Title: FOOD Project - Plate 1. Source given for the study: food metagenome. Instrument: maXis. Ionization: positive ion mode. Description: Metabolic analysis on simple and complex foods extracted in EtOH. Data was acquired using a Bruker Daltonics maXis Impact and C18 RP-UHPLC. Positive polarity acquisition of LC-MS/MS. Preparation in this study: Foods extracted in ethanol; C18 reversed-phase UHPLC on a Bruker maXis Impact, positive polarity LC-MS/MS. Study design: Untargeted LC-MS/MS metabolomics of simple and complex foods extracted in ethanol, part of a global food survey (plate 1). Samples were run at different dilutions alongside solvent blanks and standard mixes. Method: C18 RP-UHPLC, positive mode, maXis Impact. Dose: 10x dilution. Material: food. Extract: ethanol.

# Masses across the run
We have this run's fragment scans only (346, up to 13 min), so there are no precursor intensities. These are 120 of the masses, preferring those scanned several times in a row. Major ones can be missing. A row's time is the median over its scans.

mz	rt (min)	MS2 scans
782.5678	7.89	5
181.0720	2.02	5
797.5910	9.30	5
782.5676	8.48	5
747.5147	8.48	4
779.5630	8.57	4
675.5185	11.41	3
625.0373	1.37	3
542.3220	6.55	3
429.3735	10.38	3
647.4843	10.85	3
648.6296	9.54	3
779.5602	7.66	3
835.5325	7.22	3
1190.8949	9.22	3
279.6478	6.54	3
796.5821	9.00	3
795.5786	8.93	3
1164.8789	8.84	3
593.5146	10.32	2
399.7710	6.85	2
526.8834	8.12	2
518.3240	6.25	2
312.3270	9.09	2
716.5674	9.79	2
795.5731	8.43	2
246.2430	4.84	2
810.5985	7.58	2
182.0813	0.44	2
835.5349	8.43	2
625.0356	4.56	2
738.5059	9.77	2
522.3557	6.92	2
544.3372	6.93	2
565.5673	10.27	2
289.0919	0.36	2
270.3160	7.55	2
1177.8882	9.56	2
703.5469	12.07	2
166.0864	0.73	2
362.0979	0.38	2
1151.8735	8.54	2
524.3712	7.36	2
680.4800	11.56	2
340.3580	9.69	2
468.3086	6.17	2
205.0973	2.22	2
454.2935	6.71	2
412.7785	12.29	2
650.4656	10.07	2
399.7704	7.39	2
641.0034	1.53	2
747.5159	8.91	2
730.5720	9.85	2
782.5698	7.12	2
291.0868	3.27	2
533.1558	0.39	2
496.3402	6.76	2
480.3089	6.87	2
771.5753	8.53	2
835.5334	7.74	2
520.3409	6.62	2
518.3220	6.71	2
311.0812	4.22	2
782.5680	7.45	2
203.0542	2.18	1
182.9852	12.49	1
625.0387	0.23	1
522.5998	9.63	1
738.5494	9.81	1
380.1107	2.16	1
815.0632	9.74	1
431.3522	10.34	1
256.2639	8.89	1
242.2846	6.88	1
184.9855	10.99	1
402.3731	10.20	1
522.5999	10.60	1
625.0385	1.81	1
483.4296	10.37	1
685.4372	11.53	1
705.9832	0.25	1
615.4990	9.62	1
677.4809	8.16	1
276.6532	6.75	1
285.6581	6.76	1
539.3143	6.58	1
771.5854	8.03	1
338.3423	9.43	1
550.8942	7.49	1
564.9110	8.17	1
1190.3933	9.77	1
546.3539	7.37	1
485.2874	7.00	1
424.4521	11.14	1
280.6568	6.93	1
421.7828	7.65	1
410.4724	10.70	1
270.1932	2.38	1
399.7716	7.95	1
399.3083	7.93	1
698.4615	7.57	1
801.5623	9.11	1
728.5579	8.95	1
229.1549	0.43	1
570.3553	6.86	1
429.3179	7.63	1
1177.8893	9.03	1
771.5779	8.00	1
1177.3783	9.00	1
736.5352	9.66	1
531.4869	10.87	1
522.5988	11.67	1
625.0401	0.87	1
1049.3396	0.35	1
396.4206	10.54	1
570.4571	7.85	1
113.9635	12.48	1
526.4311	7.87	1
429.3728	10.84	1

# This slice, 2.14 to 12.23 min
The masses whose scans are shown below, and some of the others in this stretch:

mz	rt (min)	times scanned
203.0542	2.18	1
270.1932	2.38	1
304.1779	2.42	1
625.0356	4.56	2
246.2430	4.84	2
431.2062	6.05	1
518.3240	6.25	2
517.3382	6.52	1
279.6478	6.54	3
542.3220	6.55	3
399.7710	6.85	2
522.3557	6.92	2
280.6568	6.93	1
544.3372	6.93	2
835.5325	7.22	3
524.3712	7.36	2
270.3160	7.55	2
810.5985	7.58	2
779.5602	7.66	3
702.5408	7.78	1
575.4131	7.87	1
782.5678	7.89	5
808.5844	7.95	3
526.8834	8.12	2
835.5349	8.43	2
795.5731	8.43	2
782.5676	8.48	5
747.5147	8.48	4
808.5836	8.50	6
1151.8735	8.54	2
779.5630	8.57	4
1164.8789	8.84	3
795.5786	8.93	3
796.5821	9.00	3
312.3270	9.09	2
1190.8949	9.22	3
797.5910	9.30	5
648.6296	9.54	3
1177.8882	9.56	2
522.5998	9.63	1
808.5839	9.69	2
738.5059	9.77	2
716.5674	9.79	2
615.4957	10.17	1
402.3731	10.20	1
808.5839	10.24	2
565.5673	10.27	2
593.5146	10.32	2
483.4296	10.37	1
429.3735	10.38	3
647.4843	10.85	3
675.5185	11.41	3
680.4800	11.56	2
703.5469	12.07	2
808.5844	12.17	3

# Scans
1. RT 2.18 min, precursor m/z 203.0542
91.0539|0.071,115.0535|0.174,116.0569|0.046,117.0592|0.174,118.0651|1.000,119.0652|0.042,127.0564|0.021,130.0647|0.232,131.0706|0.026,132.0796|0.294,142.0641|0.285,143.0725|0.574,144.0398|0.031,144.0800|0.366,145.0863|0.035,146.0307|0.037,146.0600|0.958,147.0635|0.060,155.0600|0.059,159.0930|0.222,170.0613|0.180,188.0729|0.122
Ion formula C7H8N4NaO2+; adduct and structure open. Another ion of the same compound would help confirm this. Much of the strong signal is not assigned to this ion.

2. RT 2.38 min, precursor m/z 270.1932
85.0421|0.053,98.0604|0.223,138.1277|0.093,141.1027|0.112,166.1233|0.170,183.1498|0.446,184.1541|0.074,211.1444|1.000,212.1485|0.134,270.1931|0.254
[M+H]+ of C12H23N5O2; a weak lead is cyclo(L-Leu-Arg), CC(C)CC1NC(=O)C(CCCNC(=N)N)NC1=O or something close to it. Likely class: Carboxylic acids and derivatives.
Peak formulas, by exact mass:
- 98.0604 = C5H8NO+
- 138.1277 = C9H16N+
- 141.1027 = C7H13N2O+
- 166.1233 = C10H16NO+
- 183.1498 = C10H19N2O+ (C2H5N3O lost)
- 211.1444 = C11H19N2O2+ (CH5N3 lost)
- 270.1931 = precursor
Chance of each structure for C12H23N5O2 [M+H]+:
- cyclo(L-Leu-Arg), CC(C)CC1NC(=O)C(CCCNC(=N)N)NC1=O 0.25
- CCC(C)C1NC(=O)C(CCCNC(=N)N)NC1=O (in silico) 0.07
- something else 0.68

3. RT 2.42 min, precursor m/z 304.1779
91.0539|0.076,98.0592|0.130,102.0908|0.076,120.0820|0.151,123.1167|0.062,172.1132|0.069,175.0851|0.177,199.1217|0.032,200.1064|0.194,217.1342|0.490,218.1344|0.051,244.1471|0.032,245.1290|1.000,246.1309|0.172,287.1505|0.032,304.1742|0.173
[M+H]+ of C15H21N5O2; a weak lead is N=C(N)NCCCC1NC(=O)C(Cc2ccccc2)NC1=O or something close to it. Likely class: Carboxylic acids and derivatives.
Peak formulas, by exact mass:
- 91.0539 = C7H7+
- 98.0592 = C5H8NO+
- 102.0908 = C5H12NO+
- 123.1167 = C9H15+
- 175.0851 = C8H9N5+•
- 200.1064 = C13H14NO+
- 217.1342 = C13H17N2O+ (C2H5N3O lost)
- 245.1290 = C14H17N2O2+ (CH5N3 lost)
- 304.1742 = precursor
Chance of each structure for C15H21N5O2 [M+H]+:
- N=C(N)NCCCC1NC(=O)C(Cc2ccccc2)NC1=O 0.47
- something else 0.53

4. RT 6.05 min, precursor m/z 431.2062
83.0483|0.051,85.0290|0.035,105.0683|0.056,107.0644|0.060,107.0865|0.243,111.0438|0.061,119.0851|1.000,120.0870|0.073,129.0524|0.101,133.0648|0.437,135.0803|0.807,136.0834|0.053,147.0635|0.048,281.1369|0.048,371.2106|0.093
Ion formula probably C24H31O7+.
Peak formulas, by exact mass:
- 83.0483 = C5H7O+
- 111.0438 = C6H7O2+
- 119.0851 = C9H11+
- 133.0648 = C9H9O+
- 135.0803 = C9H11O+
- 281.1369 = C15H21O5+

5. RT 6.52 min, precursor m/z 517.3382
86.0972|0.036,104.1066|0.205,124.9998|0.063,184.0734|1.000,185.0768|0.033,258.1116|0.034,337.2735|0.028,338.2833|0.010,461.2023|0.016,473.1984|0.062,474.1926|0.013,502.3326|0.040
Fragments with one fitting formula: 104.1066 C5H14NO+. Formula candidates: C24H51N2NaO6P+ 0.09.

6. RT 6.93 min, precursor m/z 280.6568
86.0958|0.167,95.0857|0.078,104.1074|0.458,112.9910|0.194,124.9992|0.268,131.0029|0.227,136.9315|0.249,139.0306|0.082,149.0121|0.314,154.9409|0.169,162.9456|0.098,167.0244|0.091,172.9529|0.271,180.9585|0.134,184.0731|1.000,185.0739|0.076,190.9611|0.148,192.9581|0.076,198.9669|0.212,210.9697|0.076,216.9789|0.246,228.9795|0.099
Unassigned.

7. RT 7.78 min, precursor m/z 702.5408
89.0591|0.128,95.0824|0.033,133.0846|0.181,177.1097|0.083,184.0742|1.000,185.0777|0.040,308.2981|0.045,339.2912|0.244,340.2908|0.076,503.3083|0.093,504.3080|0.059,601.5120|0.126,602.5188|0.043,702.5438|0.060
Ion formula probably C39H77NO7P+. This scan alone may not settle the call.

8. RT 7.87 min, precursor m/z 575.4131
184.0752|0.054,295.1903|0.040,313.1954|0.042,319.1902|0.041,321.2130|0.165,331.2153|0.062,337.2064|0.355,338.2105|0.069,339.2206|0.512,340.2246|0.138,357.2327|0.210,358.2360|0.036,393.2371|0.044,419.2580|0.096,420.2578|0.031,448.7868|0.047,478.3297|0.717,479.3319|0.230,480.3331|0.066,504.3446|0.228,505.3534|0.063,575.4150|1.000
Ion formula C29H60NaO9+; adduct and structure open. Another ion of the same compound would help confirm this.

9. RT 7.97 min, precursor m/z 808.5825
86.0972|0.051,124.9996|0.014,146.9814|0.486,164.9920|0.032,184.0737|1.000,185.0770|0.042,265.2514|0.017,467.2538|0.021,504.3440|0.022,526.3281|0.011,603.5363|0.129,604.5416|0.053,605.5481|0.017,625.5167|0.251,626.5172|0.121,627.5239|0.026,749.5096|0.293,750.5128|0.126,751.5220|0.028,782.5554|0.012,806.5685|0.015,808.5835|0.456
Ion formula probably C44H84NNaO8P+. Another ion of the same compound would help confirm this.
Peak formulas, by exact mass:
- 86.0972 = C5H12N+
- 146.9814 = C2H5NaO4P+
- 749.5096 = C41H75NaO8P+ (C3H9N lost)
- 808.5835 = precursor

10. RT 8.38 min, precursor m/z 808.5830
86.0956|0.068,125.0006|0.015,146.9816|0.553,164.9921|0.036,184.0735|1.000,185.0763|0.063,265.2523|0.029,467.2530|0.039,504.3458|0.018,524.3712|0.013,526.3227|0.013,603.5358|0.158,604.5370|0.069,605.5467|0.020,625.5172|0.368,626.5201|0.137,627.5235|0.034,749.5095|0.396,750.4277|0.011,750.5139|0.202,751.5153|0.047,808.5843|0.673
Ion formula probably C44H84NNaO8P+. Another ion of the same compound would help confirm this.
Peak formulas, by exact mass:
- 86.0956 = C5H12N+
- 146.9816 = C2H5NaO4P+
- 749.5095 = C41H75NaO8P+ (C3H9N lost)
- 750.5139 = C41H76NaO8P+•
- 808.5843 = precursor

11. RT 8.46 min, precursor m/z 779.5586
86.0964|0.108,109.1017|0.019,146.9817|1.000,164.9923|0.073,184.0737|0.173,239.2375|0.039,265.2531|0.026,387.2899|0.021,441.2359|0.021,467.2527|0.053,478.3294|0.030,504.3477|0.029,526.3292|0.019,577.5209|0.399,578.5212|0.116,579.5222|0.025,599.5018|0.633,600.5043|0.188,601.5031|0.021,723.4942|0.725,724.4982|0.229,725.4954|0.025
Neutral losses: C4H8 to 723.4942. Fragments with one fitting formula: 86.0964 C5H12N+.

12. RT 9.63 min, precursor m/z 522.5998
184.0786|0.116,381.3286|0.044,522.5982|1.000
Ion formula probably C36H76N+. This scan alone may not settle the call.

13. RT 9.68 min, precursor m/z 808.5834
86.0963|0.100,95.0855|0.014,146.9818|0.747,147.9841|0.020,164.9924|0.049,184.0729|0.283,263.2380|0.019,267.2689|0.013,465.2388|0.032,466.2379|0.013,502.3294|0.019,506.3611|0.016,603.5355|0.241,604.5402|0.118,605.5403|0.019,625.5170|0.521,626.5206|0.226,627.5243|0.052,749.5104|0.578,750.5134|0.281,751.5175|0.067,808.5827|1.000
Likely formula C44H84NO8P ([M+Na]+, ion C44H84NNaO8P+).
Peak formulas, by exact mass:
- 86.0963 = C5H12N+
- 146.9818 = C2H5NaO4P+
- 164.9924 = C2H7NaO5P+
- 465.2388 = C23H39NaO6P+
- 603.5355 = C39H71O4+
- 749.5104 = C41H75NaO8P+ (C3H9N lost)
- 808.5827 = precursor

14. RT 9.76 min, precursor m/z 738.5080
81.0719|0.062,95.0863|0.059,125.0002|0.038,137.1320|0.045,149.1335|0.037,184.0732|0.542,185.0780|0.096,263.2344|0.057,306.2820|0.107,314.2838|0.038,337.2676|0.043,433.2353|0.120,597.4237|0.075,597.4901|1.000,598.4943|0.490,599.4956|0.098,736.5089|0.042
Ion formula C41H73NO8P+; adduct and structure open.
Peak formulas, by exact mass:
- 95.0863 = C7H11+
- 137.1320 = C10H17+
- 433.2353 = C21H38O7P+

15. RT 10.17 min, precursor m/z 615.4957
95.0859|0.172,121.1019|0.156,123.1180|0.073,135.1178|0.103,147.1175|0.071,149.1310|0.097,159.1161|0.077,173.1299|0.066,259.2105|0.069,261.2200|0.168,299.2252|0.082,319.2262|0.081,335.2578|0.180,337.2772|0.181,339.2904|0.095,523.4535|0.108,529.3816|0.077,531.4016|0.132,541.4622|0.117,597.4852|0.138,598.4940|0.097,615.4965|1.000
Ion formula C39H67O5+; adduct and structure open. This scan alone may not settle the call.

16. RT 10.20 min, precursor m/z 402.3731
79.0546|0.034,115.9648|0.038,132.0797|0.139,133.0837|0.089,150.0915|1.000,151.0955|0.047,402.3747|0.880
Likely formula C27H47NO ([M+H]+, ion C27H48NO+).
Peak formulas, by exact mass:
- 132.0797 = C9H10N+
- 150.0915 = C9H12NO+
- 402.3747 = precursor
Chance of each structure for C27H47NO [M+H]+:
- N-octadecyl-3-phenylpropanamide, CCCCCCCCCCCCCCCCCCNC(=O)CCc1ccccc1 0.18
- CCCCCCCCCCCCCCCCCCNC(=O)c1ccc(CC)cc1 (in silico) 0.11
- something else 0.71

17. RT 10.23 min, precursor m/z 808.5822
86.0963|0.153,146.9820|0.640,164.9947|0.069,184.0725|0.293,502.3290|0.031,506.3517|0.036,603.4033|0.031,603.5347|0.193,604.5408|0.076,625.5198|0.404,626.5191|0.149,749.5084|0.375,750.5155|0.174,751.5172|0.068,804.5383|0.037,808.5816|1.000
Ion formula C44H84NNaO8P+; adduct and structure open. Likely class: Glycerophospholipids.
Peak formulas, by exact mass:
- 86.0963 = C5H12N+
- 146.9820 = C2H5NaO4P+
- 502.3290 = C26H49NO6P+
- 603.4033 = C32H60O8P+
- 603.5347 = C39H71O4+
- 625.5198 = C41H69O4+
- 749.5084 = C41H75NaO8P+ (C3H9N lost)
- 750.5155 = C41H76NaO8P+•
- 808.5816 = precursor

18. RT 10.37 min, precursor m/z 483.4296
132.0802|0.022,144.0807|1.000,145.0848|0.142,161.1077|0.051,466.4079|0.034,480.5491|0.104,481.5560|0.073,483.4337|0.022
[M+H]+ of C32H54N2O; probably Tryptamide 482.4, CCCCCCCCCCCCCCCCCCCCCC(=O)NCCc1c[nH]c2ccccc12 or a near isomer.
Peak formulas, by exact mass:
- 144.0807 = C10H10N+
- 161.1077 = C10H13N2+
- 483.4337 = precursor

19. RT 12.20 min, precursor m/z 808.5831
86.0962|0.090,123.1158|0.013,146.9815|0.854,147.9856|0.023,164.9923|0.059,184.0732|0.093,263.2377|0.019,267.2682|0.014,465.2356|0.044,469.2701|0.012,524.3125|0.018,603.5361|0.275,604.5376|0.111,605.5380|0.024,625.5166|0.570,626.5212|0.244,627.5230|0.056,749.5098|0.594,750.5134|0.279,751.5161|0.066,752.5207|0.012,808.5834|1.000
Likely formula C44H84NO8P ([M+Na]+, ion C44H84NNaO8P+). Likely class: Glycerophospholipids.
Peak formulas, by exact mass:
- 86.0962 = C5H12N+
- 146.9815 = C2H5NaO4P+
- 164.9923 = C2H7NaO5P+
- 465.2356 = C23H39NaO6P+
- 749.5098 = C41H75NaO8P+ (C3H9N lost)
- 808.5834 = precursor

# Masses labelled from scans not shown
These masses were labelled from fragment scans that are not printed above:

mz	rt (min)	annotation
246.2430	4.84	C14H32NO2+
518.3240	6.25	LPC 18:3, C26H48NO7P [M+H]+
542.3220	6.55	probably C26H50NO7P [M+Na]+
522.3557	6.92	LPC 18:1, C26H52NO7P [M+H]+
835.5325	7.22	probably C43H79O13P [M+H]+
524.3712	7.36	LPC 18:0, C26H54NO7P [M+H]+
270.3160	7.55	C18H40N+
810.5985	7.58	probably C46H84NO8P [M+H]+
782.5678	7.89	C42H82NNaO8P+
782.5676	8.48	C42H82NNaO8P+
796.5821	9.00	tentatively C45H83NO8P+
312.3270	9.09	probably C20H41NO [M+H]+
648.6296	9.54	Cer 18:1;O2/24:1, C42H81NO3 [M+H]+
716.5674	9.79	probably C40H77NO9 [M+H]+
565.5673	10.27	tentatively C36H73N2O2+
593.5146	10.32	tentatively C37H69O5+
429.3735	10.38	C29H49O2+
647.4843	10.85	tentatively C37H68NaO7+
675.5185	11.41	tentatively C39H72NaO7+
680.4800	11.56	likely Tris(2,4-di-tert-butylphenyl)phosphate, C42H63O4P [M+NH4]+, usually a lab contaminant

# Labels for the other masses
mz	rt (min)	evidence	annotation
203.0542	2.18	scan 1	probably C7H8N4NaO2+ (the spectrum may be mixed)
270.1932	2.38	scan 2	tentatively cyclo(L-Leu-Arg) or an isomer, C12H23N5O2 [M+H]+
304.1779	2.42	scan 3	tentatively N=C(N)NCCCC1NC(=O)C(Cc2ccccc2)NC1=O or an isomer, C15H21N5O2 [M+H]+
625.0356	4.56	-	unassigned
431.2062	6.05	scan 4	tentatively C24H31O7+
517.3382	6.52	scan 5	unassigned
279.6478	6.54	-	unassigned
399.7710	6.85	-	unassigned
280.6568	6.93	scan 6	unassigned
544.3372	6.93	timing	probably [M+Na]+ of the molecule that gives 522.3557 (LPC 18:1)
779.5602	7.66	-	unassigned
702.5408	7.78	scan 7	tentatively C39H77NO7P+
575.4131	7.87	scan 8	probably C29H60NaO9+
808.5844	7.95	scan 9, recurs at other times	tentatively C44H84NNaO8P+ (perhaps background, or a peak's tail)
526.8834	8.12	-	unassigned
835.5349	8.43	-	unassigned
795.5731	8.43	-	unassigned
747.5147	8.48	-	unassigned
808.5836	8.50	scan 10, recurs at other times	tentatively C44H84NNaO8P+ (perhaps background, or a peak's tail)
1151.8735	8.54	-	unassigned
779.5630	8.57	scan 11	unassigned
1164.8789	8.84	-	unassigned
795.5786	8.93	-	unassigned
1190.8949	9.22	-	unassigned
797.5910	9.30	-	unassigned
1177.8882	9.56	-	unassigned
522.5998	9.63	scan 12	tentatively C36H76N+
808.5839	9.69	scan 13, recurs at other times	probably C44H84NO8P [M+Na]+ (perhaps background, or a peak's tail)
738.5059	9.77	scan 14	C41H73NO8P+
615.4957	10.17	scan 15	probably C39H67O5+
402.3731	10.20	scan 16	probably C27H47NO [M+H]+
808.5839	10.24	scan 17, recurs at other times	C44H84NNaO8P+ (perhaps background, or a peak's tail)
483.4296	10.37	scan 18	likely Tryptamide 482.4 or an isomer, C32H54N2O [M+H]+
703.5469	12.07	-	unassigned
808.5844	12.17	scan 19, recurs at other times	probably C44H84NO8P [M+Na]+ (perhaps background, or a peak's tail)

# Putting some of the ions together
- At 6.92 min, 2 masses probably come from one molecule, LPC 18:1 (C26H52NO7P): 522.3557 [M+H]+ and 544.3372 [M+Na]+.